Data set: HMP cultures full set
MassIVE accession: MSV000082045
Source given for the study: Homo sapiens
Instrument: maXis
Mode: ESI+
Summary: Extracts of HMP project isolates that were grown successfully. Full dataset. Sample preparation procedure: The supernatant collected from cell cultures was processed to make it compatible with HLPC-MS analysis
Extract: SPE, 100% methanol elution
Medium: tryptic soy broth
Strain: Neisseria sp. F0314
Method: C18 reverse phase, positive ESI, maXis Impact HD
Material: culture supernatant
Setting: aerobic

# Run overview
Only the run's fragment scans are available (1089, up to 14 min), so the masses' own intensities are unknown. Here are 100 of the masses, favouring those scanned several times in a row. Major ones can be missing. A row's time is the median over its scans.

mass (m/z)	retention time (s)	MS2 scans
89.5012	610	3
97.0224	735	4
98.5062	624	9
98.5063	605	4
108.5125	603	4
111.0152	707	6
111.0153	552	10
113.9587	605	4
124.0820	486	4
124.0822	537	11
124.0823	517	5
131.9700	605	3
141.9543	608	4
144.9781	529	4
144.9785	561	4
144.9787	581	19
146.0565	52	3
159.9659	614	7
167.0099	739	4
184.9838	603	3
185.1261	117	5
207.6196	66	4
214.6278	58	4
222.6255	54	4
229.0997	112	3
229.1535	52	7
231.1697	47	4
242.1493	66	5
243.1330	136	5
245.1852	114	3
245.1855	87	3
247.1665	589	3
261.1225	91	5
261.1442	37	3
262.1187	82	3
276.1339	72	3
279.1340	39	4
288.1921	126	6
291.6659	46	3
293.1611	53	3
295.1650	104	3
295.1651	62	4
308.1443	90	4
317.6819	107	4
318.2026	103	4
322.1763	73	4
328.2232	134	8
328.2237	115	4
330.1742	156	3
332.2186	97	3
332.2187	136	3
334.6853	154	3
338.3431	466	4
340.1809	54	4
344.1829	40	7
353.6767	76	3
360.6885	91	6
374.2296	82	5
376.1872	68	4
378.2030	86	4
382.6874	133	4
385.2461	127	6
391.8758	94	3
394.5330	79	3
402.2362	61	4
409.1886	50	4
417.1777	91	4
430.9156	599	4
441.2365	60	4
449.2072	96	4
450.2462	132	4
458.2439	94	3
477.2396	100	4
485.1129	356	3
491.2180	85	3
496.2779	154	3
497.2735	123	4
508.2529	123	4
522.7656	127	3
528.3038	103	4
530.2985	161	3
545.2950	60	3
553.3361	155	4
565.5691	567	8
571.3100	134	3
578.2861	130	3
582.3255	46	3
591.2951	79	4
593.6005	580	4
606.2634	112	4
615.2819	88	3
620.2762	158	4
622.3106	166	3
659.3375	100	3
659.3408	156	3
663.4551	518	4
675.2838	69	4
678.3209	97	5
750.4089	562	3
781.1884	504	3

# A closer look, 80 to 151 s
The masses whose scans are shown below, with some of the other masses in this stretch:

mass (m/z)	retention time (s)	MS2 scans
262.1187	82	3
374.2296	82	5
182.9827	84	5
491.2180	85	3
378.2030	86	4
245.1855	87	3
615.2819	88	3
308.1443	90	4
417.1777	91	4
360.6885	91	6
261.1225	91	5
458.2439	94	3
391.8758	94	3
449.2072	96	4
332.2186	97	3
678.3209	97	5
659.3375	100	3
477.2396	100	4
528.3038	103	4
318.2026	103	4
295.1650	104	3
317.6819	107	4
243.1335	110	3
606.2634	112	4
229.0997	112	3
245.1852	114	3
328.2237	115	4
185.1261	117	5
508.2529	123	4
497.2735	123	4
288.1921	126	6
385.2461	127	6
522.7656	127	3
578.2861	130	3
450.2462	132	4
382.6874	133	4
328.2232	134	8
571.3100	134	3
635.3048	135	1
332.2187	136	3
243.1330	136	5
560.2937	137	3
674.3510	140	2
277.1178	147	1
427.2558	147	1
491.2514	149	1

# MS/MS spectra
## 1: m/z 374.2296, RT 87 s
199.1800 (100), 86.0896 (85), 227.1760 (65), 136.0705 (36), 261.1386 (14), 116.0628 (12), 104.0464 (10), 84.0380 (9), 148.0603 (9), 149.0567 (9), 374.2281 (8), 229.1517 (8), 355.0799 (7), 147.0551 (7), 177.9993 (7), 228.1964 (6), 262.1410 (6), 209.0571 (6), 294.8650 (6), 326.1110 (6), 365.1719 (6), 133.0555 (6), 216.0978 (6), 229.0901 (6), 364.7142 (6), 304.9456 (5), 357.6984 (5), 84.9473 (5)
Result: Ion C17H32N3O6+, likely [M+H]+ of C17H31N3O6; structure open. Confidence 0.88.
Chance of each structure for C17H31N3O6 [M+H]+: Leu-Leu-Glu, CC(C)CC(N)C(=O)NC(CC(C)C)C(=O)NC(CCC(=O)O)C(=O)O, p=0.11; Ile-Leu-Glu, CCC(C)C(N)C(=O)NC(CC(C)C)C(=O)NC(CCC(=O)O)C(=O)O, p=0.08; Leu-Ile-Glu, CCC(C)C(NC(=O)C(N)CC(C)C)C(=O)NC(CCC(=O)O)C(=O)O, p=0.04; Ile-Ile-Glu, CCC(C)C(N)C(=O)NC(C(=O)NC(CCC(=O)O)C(=O)O)C(C)CC, p=0.04; something else, p=0.73
Annotated peaks: m/z 374.2281 C17H32N3O6+ precursor; m/z 228.1964 C13H26NO2+; m/z 227.1760 C12H23N2O2+; m/z 216.0978 C8H14N3O4+; m/z 199.1800 C11H23N2O+; m/z 148.0603 C5H10NO4+; m/z 147.0551 C8H7N2O+; m/z 136.0705 C3H10N3O3+; m/z 116.0628 C9H8+•

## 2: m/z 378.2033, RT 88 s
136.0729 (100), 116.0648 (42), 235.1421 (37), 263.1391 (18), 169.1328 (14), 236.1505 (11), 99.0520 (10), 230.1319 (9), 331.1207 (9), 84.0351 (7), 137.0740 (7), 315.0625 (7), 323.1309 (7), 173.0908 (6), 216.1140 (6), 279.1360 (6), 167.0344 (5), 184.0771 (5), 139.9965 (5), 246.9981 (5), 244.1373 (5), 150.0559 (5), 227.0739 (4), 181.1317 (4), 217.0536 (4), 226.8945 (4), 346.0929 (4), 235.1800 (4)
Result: [M+H]+ of C19H27N3O5; a weak lead is Tyr-Val-Pro, CC(C)C(NC(=O)C(N)Cc1ccc(O)cc1)C(=O)N1CCCC1C(=O)O or something close to it. This scan alone may not settle the call. Confidence 0.61.
Annotated peaks: m/z 263.1391 C14H19N2O3+; m/z 236.1505 C13H20N2O2+•; m/z 235.1800 C14H23N2O+; m/z 235.1421 C13H19N2O2+; m/z 181.1317 C10H17N2O+; m/z 173.0908 C7H13N2O3+; m/z 169.1328 C9H17N2O+; m/z 167.0344 C8H7O4+

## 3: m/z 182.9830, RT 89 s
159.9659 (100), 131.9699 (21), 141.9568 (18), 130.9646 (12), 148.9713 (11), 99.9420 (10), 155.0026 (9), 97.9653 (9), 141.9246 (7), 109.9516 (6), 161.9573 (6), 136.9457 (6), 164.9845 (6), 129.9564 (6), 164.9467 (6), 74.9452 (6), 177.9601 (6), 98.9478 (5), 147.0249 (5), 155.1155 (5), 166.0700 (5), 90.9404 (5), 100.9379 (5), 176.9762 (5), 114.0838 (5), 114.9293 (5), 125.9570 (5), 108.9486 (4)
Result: Reads as inorganic or metal-containing ion. This scan alone may not settle the call. Confidence 0.78.

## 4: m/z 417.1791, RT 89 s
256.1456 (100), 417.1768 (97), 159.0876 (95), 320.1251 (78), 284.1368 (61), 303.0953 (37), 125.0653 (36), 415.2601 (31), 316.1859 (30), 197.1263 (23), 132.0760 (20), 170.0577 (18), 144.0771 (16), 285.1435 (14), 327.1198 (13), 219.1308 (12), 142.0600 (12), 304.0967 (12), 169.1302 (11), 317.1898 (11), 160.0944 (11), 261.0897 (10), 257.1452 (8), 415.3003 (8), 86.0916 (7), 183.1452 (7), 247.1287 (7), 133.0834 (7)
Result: Likely O=C(O)CC(NC(=O)C(Cc1c[nH]c2ccccc12)NC(=O)C1CCCN1)C(=O)O or a close isomer (C20H24N4O6, [M+H]+). Confidence 0.77.
Annotated peaks: m/z 417.1768 C20H25N4O6+ precursor; m/z 303.0953 C15H15N2O5+; m/z 285.1435 C13H21N2O5+; m/z 284.1368 C16H18N3O2+; m/z 261.0897 C18H13O2+; m/z 247.1287 C10H19N2O5+; m/z 197.1263 C10H17N2O2+; m/z 159.0876 C5H11N4O2+; m/z 144.0771 C5H10N3O2+; m/z 142.0600 C5H8N3O2+; m/z 132.0760 C4H10N3O2+

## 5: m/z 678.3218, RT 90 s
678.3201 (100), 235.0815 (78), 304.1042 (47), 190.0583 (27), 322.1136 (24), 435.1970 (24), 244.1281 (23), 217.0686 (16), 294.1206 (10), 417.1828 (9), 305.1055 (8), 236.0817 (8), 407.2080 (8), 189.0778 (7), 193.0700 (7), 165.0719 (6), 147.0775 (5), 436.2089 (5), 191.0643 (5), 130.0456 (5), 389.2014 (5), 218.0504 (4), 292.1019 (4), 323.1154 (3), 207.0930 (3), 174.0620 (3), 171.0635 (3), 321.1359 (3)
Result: Tentative composition C29H44N9O10+. Confidence 0.84.
Annotated peaks: m/z 678.3201 C29H44N9O10+ precursor; m/z 236.0817 C14H10N3O+

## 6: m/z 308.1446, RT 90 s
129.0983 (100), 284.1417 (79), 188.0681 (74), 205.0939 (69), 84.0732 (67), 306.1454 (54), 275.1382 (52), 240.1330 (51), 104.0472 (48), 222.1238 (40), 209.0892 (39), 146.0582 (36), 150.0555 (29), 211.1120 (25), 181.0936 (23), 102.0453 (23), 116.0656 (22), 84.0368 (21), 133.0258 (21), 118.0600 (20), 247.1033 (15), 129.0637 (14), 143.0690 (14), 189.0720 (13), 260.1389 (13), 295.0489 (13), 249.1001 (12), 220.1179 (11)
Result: Precursor loses CH4S to 260.1389.

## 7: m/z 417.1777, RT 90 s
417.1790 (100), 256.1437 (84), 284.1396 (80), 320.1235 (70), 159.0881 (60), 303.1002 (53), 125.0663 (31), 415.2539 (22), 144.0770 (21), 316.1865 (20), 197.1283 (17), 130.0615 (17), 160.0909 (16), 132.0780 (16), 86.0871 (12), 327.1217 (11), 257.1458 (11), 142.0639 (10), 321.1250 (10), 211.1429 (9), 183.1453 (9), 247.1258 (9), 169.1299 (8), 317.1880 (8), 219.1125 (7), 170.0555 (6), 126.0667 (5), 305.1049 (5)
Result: Likely O=C(O)CC(NC(=O)C(Cc1c[nH]c2ccccc12)NC(=O)C1CCCN1)C(=O)O or a close isomer (C20H24N4O6, [M+H]+). Confidence 0.77.
Annotated peaks: m/z 417.1790 C20H25N4O6+ precursor; m/z 320.1235 C15H18N3O5+ (C5H7NO lost); m/z 316.1865 C17H24N4O2+•; m/z 303.1002 C18H13N3O2+•; m/z 284.1396 C16H18N3O2+; m/z 256.1437 C15H18N3O+; m/z 219.1125 C12H15N2O2+; m/z 211.1429 C11H19N2O2+; m/z 197.1283 C10H17N2O2+; m/z 170.0555 C6H8N3O3+; m/z 159.0881 C5H11N4O2+; m/z 144.0770 C5H10N3O2+; m/z 142.0639 C10H8N+; m/z 130.0615 C4H8N3O2+

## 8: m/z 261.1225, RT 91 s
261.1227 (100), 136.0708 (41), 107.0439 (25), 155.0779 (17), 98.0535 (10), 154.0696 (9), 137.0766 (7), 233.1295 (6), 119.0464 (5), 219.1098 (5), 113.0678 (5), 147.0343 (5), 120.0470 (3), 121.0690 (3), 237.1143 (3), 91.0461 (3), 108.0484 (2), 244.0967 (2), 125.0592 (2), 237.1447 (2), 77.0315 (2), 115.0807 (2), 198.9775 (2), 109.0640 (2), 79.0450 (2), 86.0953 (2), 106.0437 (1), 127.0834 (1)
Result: Composition C14H17N2O3+; not identified further. This scan alone may not settle the call.

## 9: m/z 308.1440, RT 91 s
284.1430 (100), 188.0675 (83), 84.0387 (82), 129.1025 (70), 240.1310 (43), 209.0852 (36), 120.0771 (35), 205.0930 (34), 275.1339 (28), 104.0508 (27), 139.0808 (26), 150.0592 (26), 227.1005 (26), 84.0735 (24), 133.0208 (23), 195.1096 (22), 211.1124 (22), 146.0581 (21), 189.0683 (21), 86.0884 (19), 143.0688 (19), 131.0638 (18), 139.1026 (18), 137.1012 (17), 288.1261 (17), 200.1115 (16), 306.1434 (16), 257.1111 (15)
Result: By mass alone: 129.1025 C6H13N2O+.

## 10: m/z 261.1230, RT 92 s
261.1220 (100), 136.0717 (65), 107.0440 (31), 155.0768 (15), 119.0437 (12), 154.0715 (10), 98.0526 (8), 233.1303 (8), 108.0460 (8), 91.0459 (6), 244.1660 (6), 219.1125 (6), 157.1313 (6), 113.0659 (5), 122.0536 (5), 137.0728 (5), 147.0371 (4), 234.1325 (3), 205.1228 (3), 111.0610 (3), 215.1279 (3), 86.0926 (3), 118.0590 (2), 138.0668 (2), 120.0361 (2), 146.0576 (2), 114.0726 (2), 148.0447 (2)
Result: Tentative composition C14H17N2O3+. This scan alone may not settle the call.

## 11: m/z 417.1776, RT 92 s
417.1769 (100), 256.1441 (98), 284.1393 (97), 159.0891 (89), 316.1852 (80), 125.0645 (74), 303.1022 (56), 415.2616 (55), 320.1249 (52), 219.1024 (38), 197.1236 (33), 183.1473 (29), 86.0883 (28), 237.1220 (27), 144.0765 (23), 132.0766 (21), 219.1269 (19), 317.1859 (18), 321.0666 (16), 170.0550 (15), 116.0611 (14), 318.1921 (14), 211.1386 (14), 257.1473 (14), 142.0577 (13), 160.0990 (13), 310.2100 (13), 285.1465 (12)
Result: Likely O=C(O)CC(NC(=O)C(Cc1c[nH]c2ccccc12)NC(=O)C1CCCN1)C(=O)O or a close isomer (C20H24N4O6, [M+H]+). Confidence 0.74.
Annotated peaks: m/z 417.1769 C20H25N4O6+ precursor; m/z 285.1465 C18H21O3+; m/z 284.1393 C16H18N3O2+; m/z 256.1441 C15H18N3O+; m/z 237.1220 C12H17N2O3+; m/z 219.1024 C13H15O3+; m/z 197.1236 C5H17N4O4+; m/z 183.1473 C10H19N2O+; m/z 170.0550 C6H8N3O3+; m/z 160.0990 C10H12N2+•; m/z 144.0765 C5H10N3O2+; m/z 132.0766 C4H10N3O2+; m/z 116.0611 C9H8+•

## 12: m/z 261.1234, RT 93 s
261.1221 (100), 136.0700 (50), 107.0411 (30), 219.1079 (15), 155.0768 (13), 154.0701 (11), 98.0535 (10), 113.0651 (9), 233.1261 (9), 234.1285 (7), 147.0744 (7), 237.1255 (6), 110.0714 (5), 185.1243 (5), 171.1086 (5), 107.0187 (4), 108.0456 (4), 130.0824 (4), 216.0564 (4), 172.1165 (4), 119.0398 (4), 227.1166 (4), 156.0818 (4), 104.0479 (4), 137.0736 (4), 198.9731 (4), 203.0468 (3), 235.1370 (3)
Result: Tentative composition C14H17N2O3+. This scan alone may not settle the call. Much of the strong signal is not assigned to this ion.

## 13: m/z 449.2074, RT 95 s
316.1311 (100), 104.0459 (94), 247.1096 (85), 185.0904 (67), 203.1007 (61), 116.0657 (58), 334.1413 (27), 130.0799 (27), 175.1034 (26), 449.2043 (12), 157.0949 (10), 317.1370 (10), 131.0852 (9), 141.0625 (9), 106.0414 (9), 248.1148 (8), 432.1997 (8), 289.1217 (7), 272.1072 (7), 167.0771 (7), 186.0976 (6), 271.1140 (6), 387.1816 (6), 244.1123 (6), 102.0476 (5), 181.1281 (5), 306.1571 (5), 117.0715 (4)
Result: [M+H]+ of C18H32N4O7S; a weak lead is CSCCC(NC(=O)C(NC(=O)C(N)C(C)O)C(C)O)C(=O)N1CCCC1C(=O)O or something close to it. Confidence 0.57.
Annotated peaks: m/z 449.2043 C18H33N4O7S+ precursor; m/z 316.1311 C13H22N3O4S+; m/z 289.1217 C12H21N2O4S+; m/z 247.1096 C10H19N2O3S+; m/z 203.1007 C8H15N2O4+; m/z 185.0904 C8H13N2O3+; m/z 181.1281 C5H17N4O3+

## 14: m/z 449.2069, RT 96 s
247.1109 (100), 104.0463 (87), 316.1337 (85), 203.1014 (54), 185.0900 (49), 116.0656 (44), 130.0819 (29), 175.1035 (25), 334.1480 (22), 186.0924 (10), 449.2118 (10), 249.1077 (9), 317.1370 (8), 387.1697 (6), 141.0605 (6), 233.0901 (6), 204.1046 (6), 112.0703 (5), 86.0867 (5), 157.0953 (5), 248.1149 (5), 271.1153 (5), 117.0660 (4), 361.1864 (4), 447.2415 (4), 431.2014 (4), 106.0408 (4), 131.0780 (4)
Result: [M+H]+ of C18H32N4O7S; a weak lead is CSCCC(NC(=O)C(NC(=O)C(N)C(C)O)C(C)O)C(=O)N1CCCC1C(=O)O or something close to it. Confidence 0.57.
Annotated peaks: m/z 387.1697 C16H27N4O5S+ (C2H6O2 lost); m/z 361.1864 C18H25N4O4+; m/z 334.1480 C12H22N4O7+•; m/z 249.1077 C9H17N2O6+; m/z 247.1109 C10H19N2O3S+; m/z 233.0901 C12H13N2O3+; m/z 203.1014 C8H15N2O4+; m/z 117.0660 C4H9N2O2+

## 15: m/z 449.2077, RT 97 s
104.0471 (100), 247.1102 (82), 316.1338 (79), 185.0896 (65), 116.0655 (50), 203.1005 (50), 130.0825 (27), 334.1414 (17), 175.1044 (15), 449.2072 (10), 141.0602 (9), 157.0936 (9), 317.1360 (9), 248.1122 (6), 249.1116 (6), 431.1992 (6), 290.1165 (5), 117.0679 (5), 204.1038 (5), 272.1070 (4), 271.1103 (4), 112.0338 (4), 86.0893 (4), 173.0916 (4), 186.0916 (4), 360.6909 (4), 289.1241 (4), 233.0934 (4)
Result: [M+H]+ of C18H32N4O7S; a weak lead is CSCCC(NC(=O)C(NC(=O)C(N)C(C)O)C(C)O)C(=O)N1CCCC1C(=O)O or something close to it. Confidence 0.58.
Annotated peaks: m/z 449.2072 C18H33N4O7S+ precursor; m/z 290.1165 C11H20N3O4S+; m/z 271.1103 C12H19N2O3S+; m/z 249.1116 C14H17O4+; m/z 247.1102 C10H19N2O3S+; m/z 203.1005 C8H15N2O4+

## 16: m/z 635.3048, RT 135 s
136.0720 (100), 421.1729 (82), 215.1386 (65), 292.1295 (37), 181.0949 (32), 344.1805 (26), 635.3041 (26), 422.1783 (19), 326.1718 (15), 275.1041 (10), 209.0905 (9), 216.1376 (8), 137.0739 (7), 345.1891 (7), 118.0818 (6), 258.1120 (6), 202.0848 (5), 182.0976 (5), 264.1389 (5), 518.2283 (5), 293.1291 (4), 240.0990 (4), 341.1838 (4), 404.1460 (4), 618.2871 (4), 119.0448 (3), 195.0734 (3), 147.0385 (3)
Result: Ion C29H43N6O10+, likely [M+H]+ of C29H42N6O10; structure open. Confidence 0.97.
Chance of each structure for C29H42N6O10 [M+H]+: CC(C)C(NC(=O)C1CCCN1C(=O)C(CCC(=O)O)NC(=O)C(CCC(N)=O)NC(=O)C(N)Cc1ccc(O)cc1)C(=O)O (in silico), p=0.23; something else, p=0.77
Annotated peaks: m/z 635.3041 C29H43N6O10+ precursor; m/z 421.1729 C19H25N4O7+; m/z 344.1805 C15H26N3O6+; m/z 293.1291 C18H17N2O2+; m/z 292.1295 C14H18N3O4+; m/z 264.1389 C18H18NO+; m/z 258.1120 C15H16NO3+; m/z 216.1376 C14H18NO+; m/z 215.1386 C10H19N2O3+; m/z 209.0905 C10H13N2O3+; m/z 202.0848 C12H12NO2+; m/z 136.0720 C3H10N3O3+

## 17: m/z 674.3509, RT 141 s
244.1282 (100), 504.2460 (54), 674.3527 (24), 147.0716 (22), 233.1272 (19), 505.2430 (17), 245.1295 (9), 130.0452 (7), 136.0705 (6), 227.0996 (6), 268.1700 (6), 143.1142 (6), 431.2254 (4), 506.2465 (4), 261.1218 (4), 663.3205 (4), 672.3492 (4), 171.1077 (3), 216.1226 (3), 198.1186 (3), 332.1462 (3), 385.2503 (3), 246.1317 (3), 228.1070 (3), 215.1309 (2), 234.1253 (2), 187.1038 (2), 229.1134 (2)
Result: Ion C32H48N7O9+, likely [M+H]+ of C32H47N7O9; structure open. Confidence 0.96.
Chance of each structure for C32H47N7O9 [M+H]+: CC(N)C(=O)NC(C(=O)N1CCCC1C(=O)NC(Cc1ccc(O)cc1)C(=O)N1CCCC1C(=O)NC(CCC(N)=O)C(=O)O)C(C)C, p=0.51; something else, p=0.49
Annotated peaks: m/z 233.1272 C13H17N2O2+; m/z 136.0705 C3H10N3O3+

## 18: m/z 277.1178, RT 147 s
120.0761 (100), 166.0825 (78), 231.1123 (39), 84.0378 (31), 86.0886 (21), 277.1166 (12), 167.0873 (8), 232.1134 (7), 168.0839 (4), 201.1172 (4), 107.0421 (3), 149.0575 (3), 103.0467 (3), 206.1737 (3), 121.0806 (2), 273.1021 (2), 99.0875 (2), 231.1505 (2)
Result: Ion C14H17N2O4+, likely [M+H]+ of C14H16N2O4; structure open. Much of the strong signal is not assigned to this ion.

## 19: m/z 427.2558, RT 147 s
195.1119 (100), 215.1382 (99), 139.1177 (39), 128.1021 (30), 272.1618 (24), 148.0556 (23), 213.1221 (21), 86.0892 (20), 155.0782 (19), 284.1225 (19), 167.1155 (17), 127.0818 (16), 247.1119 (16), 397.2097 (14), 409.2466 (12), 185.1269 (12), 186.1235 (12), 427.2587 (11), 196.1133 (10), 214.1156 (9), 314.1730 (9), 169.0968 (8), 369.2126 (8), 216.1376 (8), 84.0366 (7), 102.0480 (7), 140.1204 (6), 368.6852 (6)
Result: Ion C20H35N4O6+, likely [M+H]+ of C20H34N4O6; structure open. Confidence 0.78.
Annotated peaks: m/z 427.2587 C20H35N4O6+ precursor; m/z 397.2097 C18H29N4O6+ (C2H6 lost); m/z 369.2126 C17H29N4O5+ (C3H6O lost); m/z 314.1730 C19H24NO3+; m/z 284.1225 C12H18N3O5+; m/z 216.1376 C14H18NO+; m/z 215.1382 C10H19N2O3+; m/z 213.1221 C10H17N2O3+; m/z 195.1119 C10H15N2O2+; m/z 186.1235 C8H16N3O2+; m/z 185.1269 C9H17N2O2+; m/z 169.0968 C8H13N2O2+

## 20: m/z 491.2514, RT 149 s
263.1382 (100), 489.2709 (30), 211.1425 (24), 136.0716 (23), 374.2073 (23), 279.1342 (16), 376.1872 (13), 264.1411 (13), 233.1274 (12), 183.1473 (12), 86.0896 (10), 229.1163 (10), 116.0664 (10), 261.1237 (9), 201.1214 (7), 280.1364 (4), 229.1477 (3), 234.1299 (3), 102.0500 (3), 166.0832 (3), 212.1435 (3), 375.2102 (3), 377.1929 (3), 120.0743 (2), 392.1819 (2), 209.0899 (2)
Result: Ion C24H35N4O7+, likely [M+H]+ of C24H34N4O7; structure open. Confidence 0.96.
Chance of each structure for C24H34N4O7 [M+H]+: CC(C)C(NC(=O)C(N)CCC(=O)O)C(=O)N1CCCC1C(=O)NC(Cc1ccccc1)C(=O)O (in silico), p=0.10; CCC(C)C(NC(=O)C(N)CC(=O)O)C(=O)N1CCCC1C(=O)NC(Cc1ccccc1)C(=O)O, p=0.07; something else, p=0.83
Annotated peaks: m/z 376.1872 C19H26N3O5+; m/z 374.2073 C20H28N3O4+; m/z 279.1342 C14H19N2O4+; m/z 263.1382 C14H19N2O3+; m/z 261.1237 C14H17N2O3+; m/z 233.1274 C13H17N2O2+; m/z 229.1163 C10H17N2O4+; m/z 211.1425 C11H19N2O2+; m/z 201.1214 C9H17N2O3+; m/z 183.1473 C10H19N2O+; m/z 136.0716 C3H10N3O3+

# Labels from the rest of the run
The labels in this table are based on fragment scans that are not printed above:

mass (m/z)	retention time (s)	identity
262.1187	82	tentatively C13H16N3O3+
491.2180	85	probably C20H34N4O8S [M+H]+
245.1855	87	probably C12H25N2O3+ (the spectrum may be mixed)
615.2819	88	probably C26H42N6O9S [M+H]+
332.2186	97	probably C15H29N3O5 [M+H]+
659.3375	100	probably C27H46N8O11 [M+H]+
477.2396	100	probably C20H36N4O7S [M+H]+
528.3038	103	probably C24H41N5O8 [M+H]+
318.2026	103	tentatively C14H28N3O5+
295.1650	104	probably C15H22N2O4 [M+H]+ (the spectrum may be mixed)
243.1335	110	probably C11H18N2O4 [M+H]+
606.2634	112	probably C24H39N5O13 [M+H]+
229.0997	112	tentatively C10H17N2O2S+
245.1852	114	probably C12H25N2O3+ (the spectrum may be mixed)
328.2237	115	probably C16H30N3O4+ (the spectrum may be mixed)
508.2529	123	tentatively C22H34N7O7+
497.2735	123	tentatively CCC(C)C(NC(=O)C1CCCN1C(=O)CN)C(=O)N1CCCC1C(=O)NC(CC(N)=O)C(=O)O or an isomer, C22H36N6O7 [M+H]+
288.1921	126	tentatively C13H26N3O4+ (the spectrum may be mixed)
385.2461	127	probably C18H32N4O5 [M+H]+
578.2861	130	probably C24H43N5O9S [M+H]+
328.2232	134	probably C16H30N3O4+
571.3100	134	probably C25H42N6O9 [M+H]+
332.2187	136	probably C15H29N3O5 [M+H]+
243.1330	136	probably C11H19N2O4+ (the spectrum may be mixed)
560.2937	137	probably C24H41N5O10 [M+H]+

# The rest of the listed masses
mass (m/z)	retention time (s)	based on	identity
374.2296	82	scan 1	probably C17H31N3O6 [M+H]+
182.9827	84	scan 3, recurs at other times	probably an inorganic or metal-containing ion (perhaps background, or a peak's tail)
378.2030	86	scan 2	tentatively Tyr-Val-Pro or an isomer, C19H27N3O5 [M+H]+
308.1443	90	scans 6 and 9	unknown
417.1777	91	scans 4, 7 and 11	likely O=C(O)CC(NC(=O)C(Cc1c[nH]c2ccccc12)NC(=O)C1CCCN1)C(=O)O or an isomer, C20H24N4O6 [M+H]+
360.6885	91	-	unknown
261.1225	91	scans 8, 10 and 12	probably C14H17N2O3+
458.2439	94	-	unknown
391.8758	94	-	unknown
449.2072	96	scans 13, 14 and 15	tentatively CSCCC(NC(=O)C(NC(=O)C(N)C(C)O)C(C)O)C(=O)N1CCCC1C(=O)O or an isomer, C18H32N4O7S [M+H]+
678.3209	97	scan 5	tentatively C29H44N9O10+
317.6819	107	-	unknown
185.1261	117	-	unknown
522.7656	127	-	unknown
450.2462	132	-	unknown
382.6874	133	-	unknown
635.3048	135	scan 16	probably C29H42N6O10 [M+H]+
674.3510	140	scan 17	probably C32H47N7O9 [M+H]+
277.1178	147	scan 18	probably C14H16N2O4 [M+H]+ (the spectrum may be mixed)
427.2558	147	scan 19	probably C20H34N4O6 [M+H]+
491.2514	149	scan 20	probably C24H34N4O7 [M+H]+